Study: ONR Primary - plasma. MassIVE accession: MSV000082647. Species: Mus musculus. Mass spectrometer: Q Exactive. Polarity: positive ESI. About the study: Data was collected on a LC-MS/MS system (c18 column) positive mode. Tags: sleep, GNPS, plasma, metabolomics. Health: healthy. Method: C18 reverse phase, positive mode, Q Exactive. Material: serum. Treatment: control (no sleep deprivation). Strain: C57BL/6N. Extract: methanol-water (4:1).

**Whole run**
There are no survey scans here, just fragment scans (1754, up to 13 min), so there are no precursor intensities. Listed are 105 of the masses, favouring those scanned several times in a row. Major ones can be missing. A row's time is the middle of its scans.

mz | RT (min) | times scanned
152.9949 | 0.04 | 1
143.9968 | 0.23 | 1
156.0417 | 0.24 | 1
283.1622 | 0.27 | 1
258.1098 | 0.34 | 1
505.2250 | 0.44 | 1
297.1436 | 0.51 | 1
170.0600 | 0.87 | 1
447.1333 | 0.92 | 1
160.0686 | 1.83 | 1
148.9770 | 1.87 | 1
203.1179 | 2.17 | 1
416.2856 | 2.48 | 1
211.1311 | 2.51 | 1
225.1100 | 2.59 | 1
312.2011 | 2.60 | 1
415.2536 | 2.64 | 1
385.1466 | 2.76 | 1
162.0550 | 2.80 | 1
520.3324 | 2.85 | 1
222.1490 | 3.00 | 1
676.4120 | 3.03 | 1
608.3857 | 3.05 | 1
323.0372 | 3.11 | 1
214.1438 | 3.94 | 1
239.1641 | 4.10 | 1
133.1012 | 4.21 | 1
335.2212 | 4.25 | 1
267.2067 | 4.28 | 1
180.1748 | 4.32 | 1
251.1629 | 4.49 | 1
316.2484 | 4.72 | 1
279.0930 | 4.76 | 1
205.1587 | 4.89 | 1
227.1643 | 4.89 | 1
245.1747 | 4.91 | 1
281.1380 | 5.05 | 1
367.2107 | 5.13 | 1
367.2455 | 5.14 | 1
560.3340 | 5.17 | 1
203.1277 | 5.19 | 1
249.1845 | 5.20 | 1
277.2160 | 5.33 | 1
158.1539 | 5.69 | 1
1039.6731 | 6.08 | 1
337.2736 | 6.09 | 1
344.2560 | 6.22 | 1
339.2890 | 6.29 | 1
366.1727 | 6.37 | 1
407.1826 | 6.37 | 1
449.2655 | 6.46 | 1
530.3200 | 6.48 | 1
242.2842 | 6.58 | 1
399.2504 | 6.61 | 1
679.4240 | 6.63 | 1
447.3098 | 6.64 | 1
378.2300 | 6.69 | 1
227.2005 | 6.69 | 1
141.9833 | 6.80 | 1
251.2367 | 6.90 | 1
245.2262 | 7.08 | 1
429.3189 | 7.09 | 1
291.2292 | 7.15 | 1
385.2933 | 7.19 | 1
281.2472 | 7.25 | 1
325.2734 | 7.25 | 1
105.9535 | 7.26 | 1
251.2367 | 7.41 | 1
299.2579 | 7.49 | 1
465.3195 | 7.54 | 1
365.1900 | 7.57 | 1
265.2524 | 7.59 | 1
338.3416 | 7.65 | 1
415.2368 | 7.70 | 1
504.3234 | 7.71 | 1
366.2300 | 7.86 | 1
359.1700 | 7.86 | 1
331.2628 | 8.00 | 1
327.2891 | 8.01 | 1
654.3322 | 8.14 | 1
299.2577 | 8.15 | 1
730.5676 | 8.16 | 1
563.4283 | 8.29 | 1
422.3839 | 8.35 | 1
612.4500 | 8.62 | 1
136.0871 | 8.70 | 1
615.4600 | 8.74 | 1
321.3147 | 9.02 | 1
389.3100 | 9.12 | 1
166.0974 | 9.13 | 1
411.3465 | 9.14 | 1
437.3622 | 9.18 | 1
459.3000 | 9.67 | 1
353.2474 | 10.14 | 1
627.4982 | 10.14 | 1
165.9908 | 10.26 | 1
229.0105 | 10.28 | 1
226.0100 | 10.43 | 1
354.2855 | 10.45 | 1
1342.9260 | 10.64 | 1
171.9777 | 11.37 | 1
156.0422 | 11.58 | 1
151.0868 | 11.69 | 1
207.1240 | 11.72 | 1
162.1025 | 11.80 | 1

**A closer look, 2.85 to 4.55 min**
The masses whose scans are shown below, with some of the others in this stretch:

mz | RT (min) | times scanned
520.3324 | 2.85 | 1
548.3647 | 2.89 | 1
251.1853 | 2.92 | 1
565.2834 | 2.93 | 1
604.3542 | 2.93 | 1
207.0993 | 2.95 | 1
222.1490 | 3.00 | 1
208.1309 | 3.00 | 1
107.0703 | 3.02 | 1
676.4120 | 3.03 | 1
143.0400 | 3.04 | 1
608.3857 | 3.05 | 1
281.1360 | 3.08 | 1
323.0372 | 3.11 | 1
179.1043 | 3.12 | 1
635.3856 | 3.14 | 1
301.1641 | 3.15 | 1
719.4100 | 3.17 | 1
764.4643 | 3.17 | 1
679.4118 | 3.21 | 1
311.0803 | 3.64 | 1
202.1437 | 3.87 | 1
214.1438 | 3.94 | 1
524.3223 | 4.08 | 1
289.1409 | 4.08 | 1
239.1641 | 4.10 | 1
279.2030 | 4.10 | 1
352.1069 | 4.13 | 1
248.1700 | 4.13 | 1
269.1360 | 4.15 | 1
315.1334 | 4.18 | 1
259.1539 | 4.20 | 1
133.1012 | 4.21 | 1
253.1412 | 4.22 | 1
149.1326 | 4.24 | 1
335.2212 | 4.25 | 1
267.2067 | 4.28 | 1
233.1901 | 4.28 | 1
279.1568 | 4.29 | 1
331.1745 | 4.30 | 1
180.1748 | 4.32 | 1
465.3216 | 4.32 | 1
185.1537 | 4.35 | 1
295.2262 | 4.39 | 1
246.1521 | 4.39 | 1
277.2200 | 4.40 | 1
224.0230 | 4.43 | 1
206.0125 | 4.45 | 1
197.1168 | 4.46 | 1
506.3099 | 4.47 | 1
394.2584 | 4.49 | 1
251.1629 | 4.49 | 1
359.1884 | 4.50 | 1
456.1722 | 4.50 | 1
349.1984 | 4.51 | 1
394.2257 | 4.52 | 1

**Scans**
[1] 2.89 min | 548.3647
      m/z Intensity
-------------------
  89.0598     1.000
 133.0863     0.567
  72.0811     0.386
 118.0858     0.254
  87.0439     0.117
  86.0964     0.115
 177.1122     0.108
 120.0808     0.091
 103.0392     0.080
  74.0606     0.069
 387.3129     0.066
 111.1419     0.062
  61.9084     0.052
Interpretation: Best ion formula, uncertain: C24H54NO12+. Estimated probability 0.66.
Peak formulas, by exact mass: 72.0811: C4H10N+ | 74.0606: C3H8NO+ | 86.0964: C5H12N+ | 87.0439: C4H7O2+ | 89.0598: C4H9O2+ | 103.0392: C4H7O3+ | 118.0858: C5H12NO2+ | 120.0808: C8H10N+ | 133.0863: C6H13O3+ | 177.1122: C8H17O4+

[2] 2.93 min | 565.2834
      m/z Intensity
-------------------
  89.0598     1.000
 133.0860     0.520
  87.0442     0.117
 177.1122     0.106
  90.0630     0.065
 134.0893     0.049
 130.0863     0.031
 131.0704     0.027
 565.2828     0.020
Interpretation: Likely formula C24H46O13 ([M+Na]+, ion C24H46NaO13+). Another ion of the same compound would help confirm this. Estimated probability 0.86.
Peak formulas, by exact mass: 87.0442: C4H7O2+ | 89.0598: C4H9O2+ | 133.0860: C6H13O3+ | 177.1122: C8H17O4+ | 565.2828: precursor

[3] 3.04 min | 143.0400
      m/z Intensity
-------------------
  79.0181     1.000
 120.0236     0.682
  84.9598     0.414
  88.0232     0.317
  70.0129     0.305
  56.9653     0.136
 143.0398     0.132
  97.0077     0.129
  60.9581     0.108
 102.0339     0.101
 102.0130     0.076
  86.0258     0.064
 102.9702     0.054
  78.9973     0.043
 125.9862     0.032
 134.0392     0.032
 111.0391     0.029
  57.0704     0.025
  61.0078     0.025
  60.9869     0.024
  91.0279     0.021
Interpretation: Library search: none. No formula scored well.

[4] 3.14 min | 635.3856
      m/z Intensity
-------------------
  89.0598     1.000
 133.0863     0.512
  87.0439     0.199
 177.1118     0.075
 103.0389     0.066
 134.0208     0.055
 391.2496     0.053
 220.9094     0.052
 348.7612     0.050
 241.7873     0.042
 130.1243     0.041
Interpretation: Likely HO-PEG14-OH, OCCOCCOCCOCCOCCOCCOCCOCCOCCOCCOCCOCCOCCOCCO (C28H58O15, [M+H]+). Estimated probability 0.81. Class: Organooxygen compounds.
Peak formulas, by exact mass: 87.0439: C4H7O2+ | 89.0598: C4H9O2+ | 103.0389: C4H7O3+ | 133.0863: C6H13O3+ | 177.1118: C8H17O4+
Candidates for C28H58O15 [M+H]+, with the chance of each: 81% HO-PEG14-OH, OCCOCCOCCOCCOCCOCCOCCOCCOCCOCCOCCOCCOCCOCCO | 19% something else

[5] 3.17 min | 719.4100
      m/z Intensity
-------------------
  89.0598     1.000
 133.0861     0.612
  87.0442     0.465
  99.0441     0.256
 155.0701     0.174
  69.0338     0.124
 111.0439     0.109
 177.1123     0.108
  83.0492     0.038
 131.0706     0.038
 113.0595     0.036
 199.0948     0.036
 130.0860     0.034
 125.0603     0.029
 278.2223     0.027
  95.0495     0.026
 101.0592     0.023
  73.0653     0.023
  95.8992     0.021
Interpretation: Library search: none. Ranked ion formulas (unconfirmed): C38H59N2O11+ 0.10. By mass alone: 155.0701 C8H11O3+, 133.0861 C6H13O3+, 111.0439 C6H7O2+, 99.0441 C5H7O2+, 89.0598 C4H9O2+, 87.0442 C4H7O2+, 69.0338 C4H5O+.

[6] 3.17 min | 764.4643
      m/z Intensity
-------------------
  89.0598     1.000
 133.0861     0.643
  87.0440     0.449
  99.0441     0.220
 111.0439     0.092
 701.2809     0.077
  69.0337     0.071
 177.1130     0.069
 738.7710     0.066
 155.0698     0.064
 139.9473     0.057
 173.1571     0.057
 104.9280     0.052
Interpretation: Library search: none. No formula scored well. By mass alone: 133.0861 C6H13O3+, 111.0439 C6H7O2+, 99.0441 C5H7O2+, 89.0598 C4H9O2+, 87.0440 C4H7O2+, 69.0337 C4H5O+.

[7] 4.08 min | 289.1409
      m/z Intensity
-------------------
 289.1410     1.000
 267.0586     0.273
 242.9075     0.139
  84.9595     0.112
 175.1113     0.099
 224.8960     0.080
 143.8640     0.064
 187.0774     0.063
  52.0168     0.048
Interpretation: Best ion formula, uncertain: C15H22NaO4+. Another ion of the same compound would help confirm this.

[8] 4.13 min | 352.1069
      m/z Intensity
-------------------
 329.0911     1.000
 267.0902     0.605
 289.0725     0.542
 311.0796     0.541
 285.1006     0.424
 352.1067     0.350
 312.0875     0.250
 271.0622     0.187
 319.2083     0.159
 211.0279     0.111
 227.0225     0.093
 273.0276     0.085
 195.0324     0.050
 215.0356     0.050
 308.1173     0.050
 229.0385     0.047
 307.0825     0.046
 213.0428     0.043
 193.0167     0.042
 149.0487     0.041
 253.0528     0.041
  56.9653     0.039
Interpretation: Likely metal adduct ion. Estimated probability 0.58.

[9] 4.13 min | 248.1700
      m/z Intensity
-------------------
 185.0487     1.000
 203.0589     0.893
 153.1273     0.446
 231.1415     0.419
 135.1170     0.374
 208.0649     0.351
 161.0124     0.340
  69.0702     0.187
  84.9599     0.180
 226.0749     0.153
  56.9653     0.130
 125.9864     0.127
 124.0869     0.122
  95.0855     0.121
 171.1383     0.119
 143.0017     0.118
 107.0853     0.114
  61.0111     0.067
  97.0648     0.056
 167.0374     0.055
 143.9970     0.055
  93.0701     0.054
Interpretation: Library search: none. No formula scored well. By mass alone: 171.1383 C10H19O2+, 69.0702 C5H9+.

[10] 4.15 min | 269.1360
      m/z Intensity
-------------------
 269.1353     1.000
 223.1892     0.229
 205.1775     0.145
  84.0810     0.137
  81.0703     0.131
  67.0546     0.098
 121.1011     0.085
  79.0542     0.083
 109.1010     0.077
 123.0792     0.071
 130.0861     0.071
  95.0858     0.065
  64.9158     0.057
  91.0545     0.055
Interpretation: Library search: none. No formula scored well. Precursor loses C6H10O4 to 123.0792. By mass alone: 130.0861 C6H12NO2+, 109.1010 C8H13+, 95.0858 C7H11+, 91.0545 C7H7+, 84.0810 C5H10N+, 81.0703 C6H9+, 79.0542 C6H7+, 67.0546 C5H7+.

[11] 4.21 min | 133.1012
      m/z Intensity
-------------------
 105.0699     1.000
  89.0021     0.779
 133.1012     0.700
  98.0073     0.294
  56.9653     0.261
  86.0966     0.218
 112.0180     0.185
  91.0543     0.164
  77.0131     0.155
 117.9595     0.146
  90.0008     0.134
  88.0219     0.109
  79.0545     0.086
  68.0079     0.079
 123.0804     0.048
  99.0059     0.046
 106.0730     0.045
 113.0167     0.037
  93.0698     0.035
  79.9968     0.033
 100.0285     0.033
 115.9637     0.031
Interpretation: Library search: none. No formula scored well. Precursor loses C2H4 to 105.0699, C3H6 to 91.0543. By mass alone: 105.0699 C8H9+, 91.0543 C7H7+, 79.0545 C6H7+.

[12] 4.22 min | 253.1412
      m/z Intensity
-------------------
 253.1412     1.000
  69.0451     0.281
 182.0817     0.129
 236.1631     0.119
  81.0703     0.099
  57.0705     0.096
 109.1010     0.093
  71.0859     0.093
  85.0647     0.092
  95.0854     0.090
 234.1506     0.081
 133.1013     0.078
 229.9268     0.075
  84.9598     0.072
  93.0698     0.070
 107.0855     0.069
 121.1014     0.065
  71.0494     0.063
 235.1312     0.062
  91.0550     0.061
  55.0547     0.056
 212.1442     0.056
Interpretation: Ion formula C12H22NaO4+; adduct and structure open. Another ion of the same compound would help confirm this. Estimated probability 0.92.
Peak formulas, by exact mass: 55.0547: C4H7+ (loss of C8H15NaO4) | 57.0705: C4H9+ (loss of C8H13NaO4) | 71.0859: C5H11+ (loss of C7H11NaO4) | 81.0703: C6H9+ (loss of C6H13NaO4) | 85.0647: C5H9O+ (loss of C7H13NaO3) | 91.0550: C7H7+ | 93.0698: C7H9+ | 95.0854: C7H11+ (loss of C5H11NaO4) | 107.0855: C8H11+ | 109.1010: C8H13+ (loss of C4H9NaO4) | 121.1014: C9H13+ | 133.1013: C10H13+ | 235.1312: C12H20NaO3+ (loss of H2O) | 253.1412: precursor

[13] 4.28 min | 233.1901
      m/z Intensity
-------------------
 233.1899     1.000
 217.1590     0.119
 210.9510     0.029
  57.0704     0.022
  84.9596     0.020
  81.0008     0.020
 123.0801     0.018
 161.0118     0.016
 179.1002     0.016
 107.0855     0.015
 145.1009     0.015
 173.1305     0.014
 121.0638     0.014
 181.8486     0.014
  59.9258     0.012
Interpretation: Best ion formula, uncertain: C16H25O+. Possibly formed in the source. Estimated probability 0.78.
Peak formulas, by exact mass: 57.0704: C4H9+ (loss of C12H16O) | 107.0855: C8H11+ (loss of C8H14O) | 121.0638: C8H9O+ (loss of C8H16) | 123.0801: C8H11O+ (loss of C8H14) | 145.1009: C11H13+ (loss of C5H12O) | 217.1590: C15H21O+ (loss of CH4) | 233.1899: precursor

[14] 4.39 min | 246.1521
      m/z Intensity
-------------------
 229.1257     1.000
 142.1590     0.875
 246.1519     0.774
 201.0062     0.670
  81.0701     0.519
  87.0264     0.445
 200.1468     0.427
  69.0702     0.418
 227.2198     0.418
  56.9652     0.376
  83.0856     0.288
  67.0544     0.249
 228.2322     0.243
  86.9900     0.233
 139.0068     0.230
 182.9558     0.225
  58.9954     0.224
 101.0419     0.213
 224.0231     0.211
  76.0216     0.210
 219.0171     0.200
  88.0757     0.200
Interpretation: Tentatively 2-octyl-1,3-thiazolidine-4-carboxylic acid, CCCCCCCCC1NC(C(=O)O)CS1 (C12H23NO2S, [M+H]+). Estimated probability 0.65. Class: Carboxylic acids and derivatives.
Peak formulas, by exact mass: 58.9954: C2H3S+ (loss of C10H21NO2) | 67.0544: C5H7+ (loss of C7H17NO2S) | 69.0702: C5H9+ (loss of C7H15NO2S) | 76.0216: C2H6NS+ (loss of C10H18O2) | 81.0701: C6H9+ (loss of C6H15NO2S) | 83.0856: C6H11+ (loss of C6H13NO2S) | 86.9900: C3H3OS+ (loss of C9H21NO) | 87.0264: C4H7S+ (loss of C8H17NO2) | 88.0757: C4H10NO+ (loss of C8H14OS) | 101.0419: C5H9S+ (loss of C7H15NO2) | 142.1590: C9H20N+ (loss of C3H4O2S) | 200.1468: C11H22NS+ (loss of CH2O2) | 229.1257: C12H21O2S+ (loss of NH3) | 246.1519: precursor
Candidates for C12H23NO2S [M+H]+, with the chance of each: 65% 2-octyl-1,3-thiazolidine-4-carboxylic acid, CCCCCCCCC1NC(C(=O)O)CS1 | 35% something else

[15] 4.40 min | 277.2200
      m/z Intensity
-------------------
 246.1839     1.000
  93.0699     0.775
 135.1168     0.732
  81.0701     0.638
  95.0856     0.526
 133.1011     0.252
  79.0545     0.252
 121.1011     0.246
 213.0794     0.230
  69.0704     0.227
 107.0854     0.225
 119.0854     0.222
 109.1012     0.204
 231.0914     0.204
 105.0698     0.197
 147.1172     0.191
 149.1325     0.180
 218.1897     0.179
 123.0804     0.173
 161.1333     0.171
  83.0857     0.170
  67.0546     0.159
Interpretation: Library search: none. No formula scored well. By mass alone: 69.0704 C5H9+, 67.0546 C5H7+.

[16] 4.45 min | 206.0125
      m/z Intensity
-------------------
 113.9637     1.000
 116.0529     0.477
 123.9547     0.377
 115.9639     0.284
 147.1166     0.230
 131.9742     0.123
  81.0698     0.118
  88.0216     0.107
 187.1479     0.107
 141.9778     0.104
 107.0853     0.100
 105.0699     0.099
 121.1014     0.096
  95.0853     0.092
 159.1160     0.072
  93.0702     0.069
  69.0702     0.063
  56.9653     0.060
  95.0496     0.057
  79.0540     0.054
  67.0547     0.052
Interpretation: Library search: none. No formula scored well. By mass alone: 67.0547 C5H7+.

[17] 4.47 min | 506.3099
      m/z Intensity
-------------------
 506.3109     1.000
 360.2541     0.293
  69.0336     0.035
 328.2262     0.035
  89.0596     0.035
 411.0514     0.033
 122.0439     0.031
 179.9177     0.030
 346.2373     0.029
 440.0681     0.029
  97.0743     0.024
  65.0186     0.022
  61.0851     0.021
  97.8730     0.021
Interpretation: Best ion formula, uncertain: C28H44NO7+. This scan alone may not settle the call. Estimated probability 0.84.
Peak formulas, by exact mass: 69.0336: C4H5O+ | 122.0439: C3H8NO4+ | 328.2262: C21H30NO2+ (loss of C7H14O5) | 346.2373: C21H32NO3+ (loss of C7H12O4) | 360.2541: C22H34NO3+ (loss of C6H10O4) | 506.3109: precursor

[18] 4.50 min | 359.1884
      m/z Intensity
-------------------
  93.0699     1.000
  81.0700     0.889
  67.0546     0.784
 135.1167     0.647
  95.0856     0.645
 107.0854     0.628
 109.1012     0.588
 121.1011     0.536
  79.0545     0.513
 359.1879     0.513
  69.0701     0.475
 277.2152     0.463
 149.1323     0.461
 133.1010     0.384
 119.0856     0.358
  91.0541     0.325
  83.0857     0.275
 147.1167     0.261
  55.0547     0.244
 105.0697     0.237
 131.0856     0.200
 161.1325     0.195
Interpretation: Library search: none. Ranked ion formulas (unconfirmed): C18H31O5S+ 0.43; C21H28ClN2O+ 0.17. By mass alone: 161.1325 C12H17+, 149.1323 C11H17+, 147.1167 C11H15+, 135.1167 C10H15+, 133.1010 C10H13+, 131.0856 C10H11+, 121.1011 C9H13+, 119.0856 C9H11+, 109.1012 C8H13+, 107.0854 C8H11+, 105.0697 C8H9+, 95.0856 C7H11+, 93.0699 C7H9+, 91.0541 C7H7+, 83.0857 C6H11+, 81.0700 C6H9+, 79.0545 C6H7+, 69.0701 C5H9+, 67.0546 C5H7+, 55.0547 C4H7+.

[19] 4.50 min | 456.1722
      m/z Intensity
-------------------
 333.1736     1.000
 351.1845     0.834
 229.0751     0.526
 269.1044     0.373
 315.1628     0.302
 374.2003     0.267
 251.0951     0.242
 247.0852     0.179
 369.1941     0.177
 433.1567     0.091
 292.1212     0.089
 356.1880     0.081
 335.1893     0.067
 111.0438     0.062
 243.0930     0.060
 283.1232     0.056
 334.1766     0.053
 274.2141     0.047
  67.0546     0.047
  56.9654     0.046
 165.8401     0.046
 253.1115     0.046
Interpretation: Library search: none. Ranked ion formulas (unconfirmed): C20H31N3O5PS+ 0.10. By mass alone: 111.0438 C6H7O2+.

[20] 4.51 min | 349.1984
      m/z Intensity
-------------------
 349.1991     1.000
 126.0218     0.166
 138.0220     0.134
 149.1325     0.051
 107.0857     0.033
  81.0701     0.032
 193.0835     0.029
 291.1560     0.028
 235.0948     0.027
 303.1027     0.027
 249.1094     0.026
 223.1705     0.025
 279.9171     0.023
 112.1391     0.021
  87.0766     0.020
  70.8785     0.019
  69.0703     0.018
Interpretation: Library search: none. No formula scored well. By mass alone: 149.1325 C11H17+, 107.0857 C8H11+, 81.0701 C6H9+, 69.0703 C5H9+.

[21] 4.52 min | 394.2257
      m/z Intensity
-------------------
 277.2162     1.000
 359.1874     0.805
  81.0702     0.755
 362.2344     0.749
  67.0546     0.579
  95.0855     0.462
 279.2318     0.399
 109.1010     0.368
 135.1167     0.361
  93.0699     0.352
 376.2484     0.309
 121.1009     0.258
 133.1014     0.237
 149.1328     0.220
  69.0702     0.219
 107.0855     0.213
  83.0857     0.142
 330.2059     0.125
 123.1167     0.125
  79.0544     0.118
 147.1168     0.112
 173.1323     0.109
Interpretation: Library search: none. Ranked ion formulas (unconfirmed): C21H33ClN3O2+ 0.09. By mass alone: 173.1323 C13H17+, 149.1328 C11H17+, 147.1168 C11H15+, 135.1167 C10H15+, 133.1014 C10H13+, 123.1167 C9H15+, 121.1009 C9H13+, 109.1010 C8H13+, 107.0855 C8H11+, 95.0855 C7H11+, 93.0699 C7H9+, 83.0857 C6H11+, 81.0702 C6H9+, 79.0544 C6H7+, 69.0702 C5H9+, 67.0546 C5H7+.

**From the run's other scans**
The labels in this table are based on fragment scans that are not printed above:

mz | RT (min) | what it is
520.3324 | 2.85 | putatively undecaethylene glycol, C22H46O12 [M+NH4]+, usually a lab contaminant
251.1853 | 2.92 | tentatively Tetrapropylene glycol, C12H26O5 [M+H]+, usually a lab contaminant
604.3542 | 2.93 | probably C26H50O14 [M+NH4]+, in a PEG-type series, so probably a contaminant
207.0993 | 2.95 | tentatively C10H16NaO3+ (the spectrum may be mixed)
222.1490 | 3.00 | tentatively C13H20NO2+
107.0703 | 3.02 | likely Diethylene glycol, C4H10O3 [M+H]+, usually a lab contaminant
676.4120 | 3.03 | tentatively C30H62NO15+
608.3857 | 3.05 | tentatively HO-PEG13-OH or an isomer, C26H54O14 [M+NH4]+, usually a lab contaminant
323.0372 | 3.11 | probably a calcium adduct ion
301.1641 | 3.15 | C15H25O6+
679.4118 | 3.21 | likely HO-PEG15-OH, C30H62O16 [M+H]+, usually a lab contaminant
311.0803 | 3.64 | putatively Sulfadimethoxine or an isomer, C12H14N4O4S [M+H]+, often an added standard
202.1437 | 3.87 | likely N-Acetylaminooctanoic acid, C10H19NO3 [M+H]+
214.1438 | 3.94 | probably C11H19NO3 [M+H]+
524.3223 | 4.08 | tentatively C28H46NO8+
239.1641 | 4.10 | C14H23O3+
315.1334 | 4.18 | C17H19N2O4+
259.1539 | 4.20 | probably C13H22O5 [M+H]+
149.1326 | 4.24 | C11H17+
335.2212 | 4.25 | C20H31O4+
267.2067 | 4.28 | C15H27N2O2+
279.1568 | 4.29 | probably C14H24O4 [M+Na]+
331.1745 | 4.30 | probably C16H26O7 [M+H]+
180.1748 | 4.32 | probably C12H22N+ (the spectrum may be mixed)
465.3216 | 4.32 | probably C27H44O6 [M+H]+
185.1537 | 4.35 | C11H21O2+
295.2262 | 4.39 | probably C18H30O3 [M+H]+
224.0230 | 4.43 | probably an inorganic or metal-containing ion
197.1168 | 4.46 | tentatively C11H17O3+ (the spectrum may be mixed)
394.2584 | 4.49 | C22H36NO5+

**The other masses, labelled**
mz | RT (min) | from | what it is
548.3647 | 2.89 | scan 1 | tentatively C24H54NO12+
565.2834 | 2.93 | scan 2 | probably C24H46O13 [M+Na]+, in a PEG-type series, so probably a contaminant
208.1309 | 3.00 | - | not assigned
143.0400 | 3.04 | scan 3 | not assigned
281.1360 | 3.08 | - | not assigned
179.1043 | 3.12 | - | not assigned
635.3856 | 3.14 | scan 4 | likely HO-PEG14-OH, C28H58O15 [M+H]+, usually a lab contaminant
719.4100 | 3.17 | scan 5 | not assigned
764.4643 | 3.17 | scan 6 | not assigned
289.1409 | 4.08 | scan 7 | tentatively C15H22NaO4+
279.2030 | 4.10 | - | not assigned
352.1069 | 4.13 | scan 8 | probably a metal adduct ion
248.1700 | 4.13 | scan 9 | not assigned
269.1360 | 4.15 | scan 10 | not assigned
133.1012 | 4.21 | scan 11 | not assigned
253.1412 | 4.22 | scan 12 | probably C12H22NaO4+
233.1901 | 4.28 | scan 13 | tentatively C16H25O+
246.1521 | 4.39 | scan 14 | tentatively 2-octyl-1,3-thiazolidine-4-carboxylic acid, C12H23NO2S [M+H]+
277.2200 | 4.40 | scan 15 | not assigned
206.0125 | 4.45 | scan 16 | not assigned
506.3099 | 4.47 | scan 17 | tentatively C28H44NO7+
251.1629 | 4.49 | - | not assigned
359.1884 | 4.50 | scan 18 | not assigned
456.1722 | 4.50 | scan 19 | not assigned
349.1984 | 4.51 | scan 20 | not assigned
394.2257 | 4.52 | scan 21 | not assigned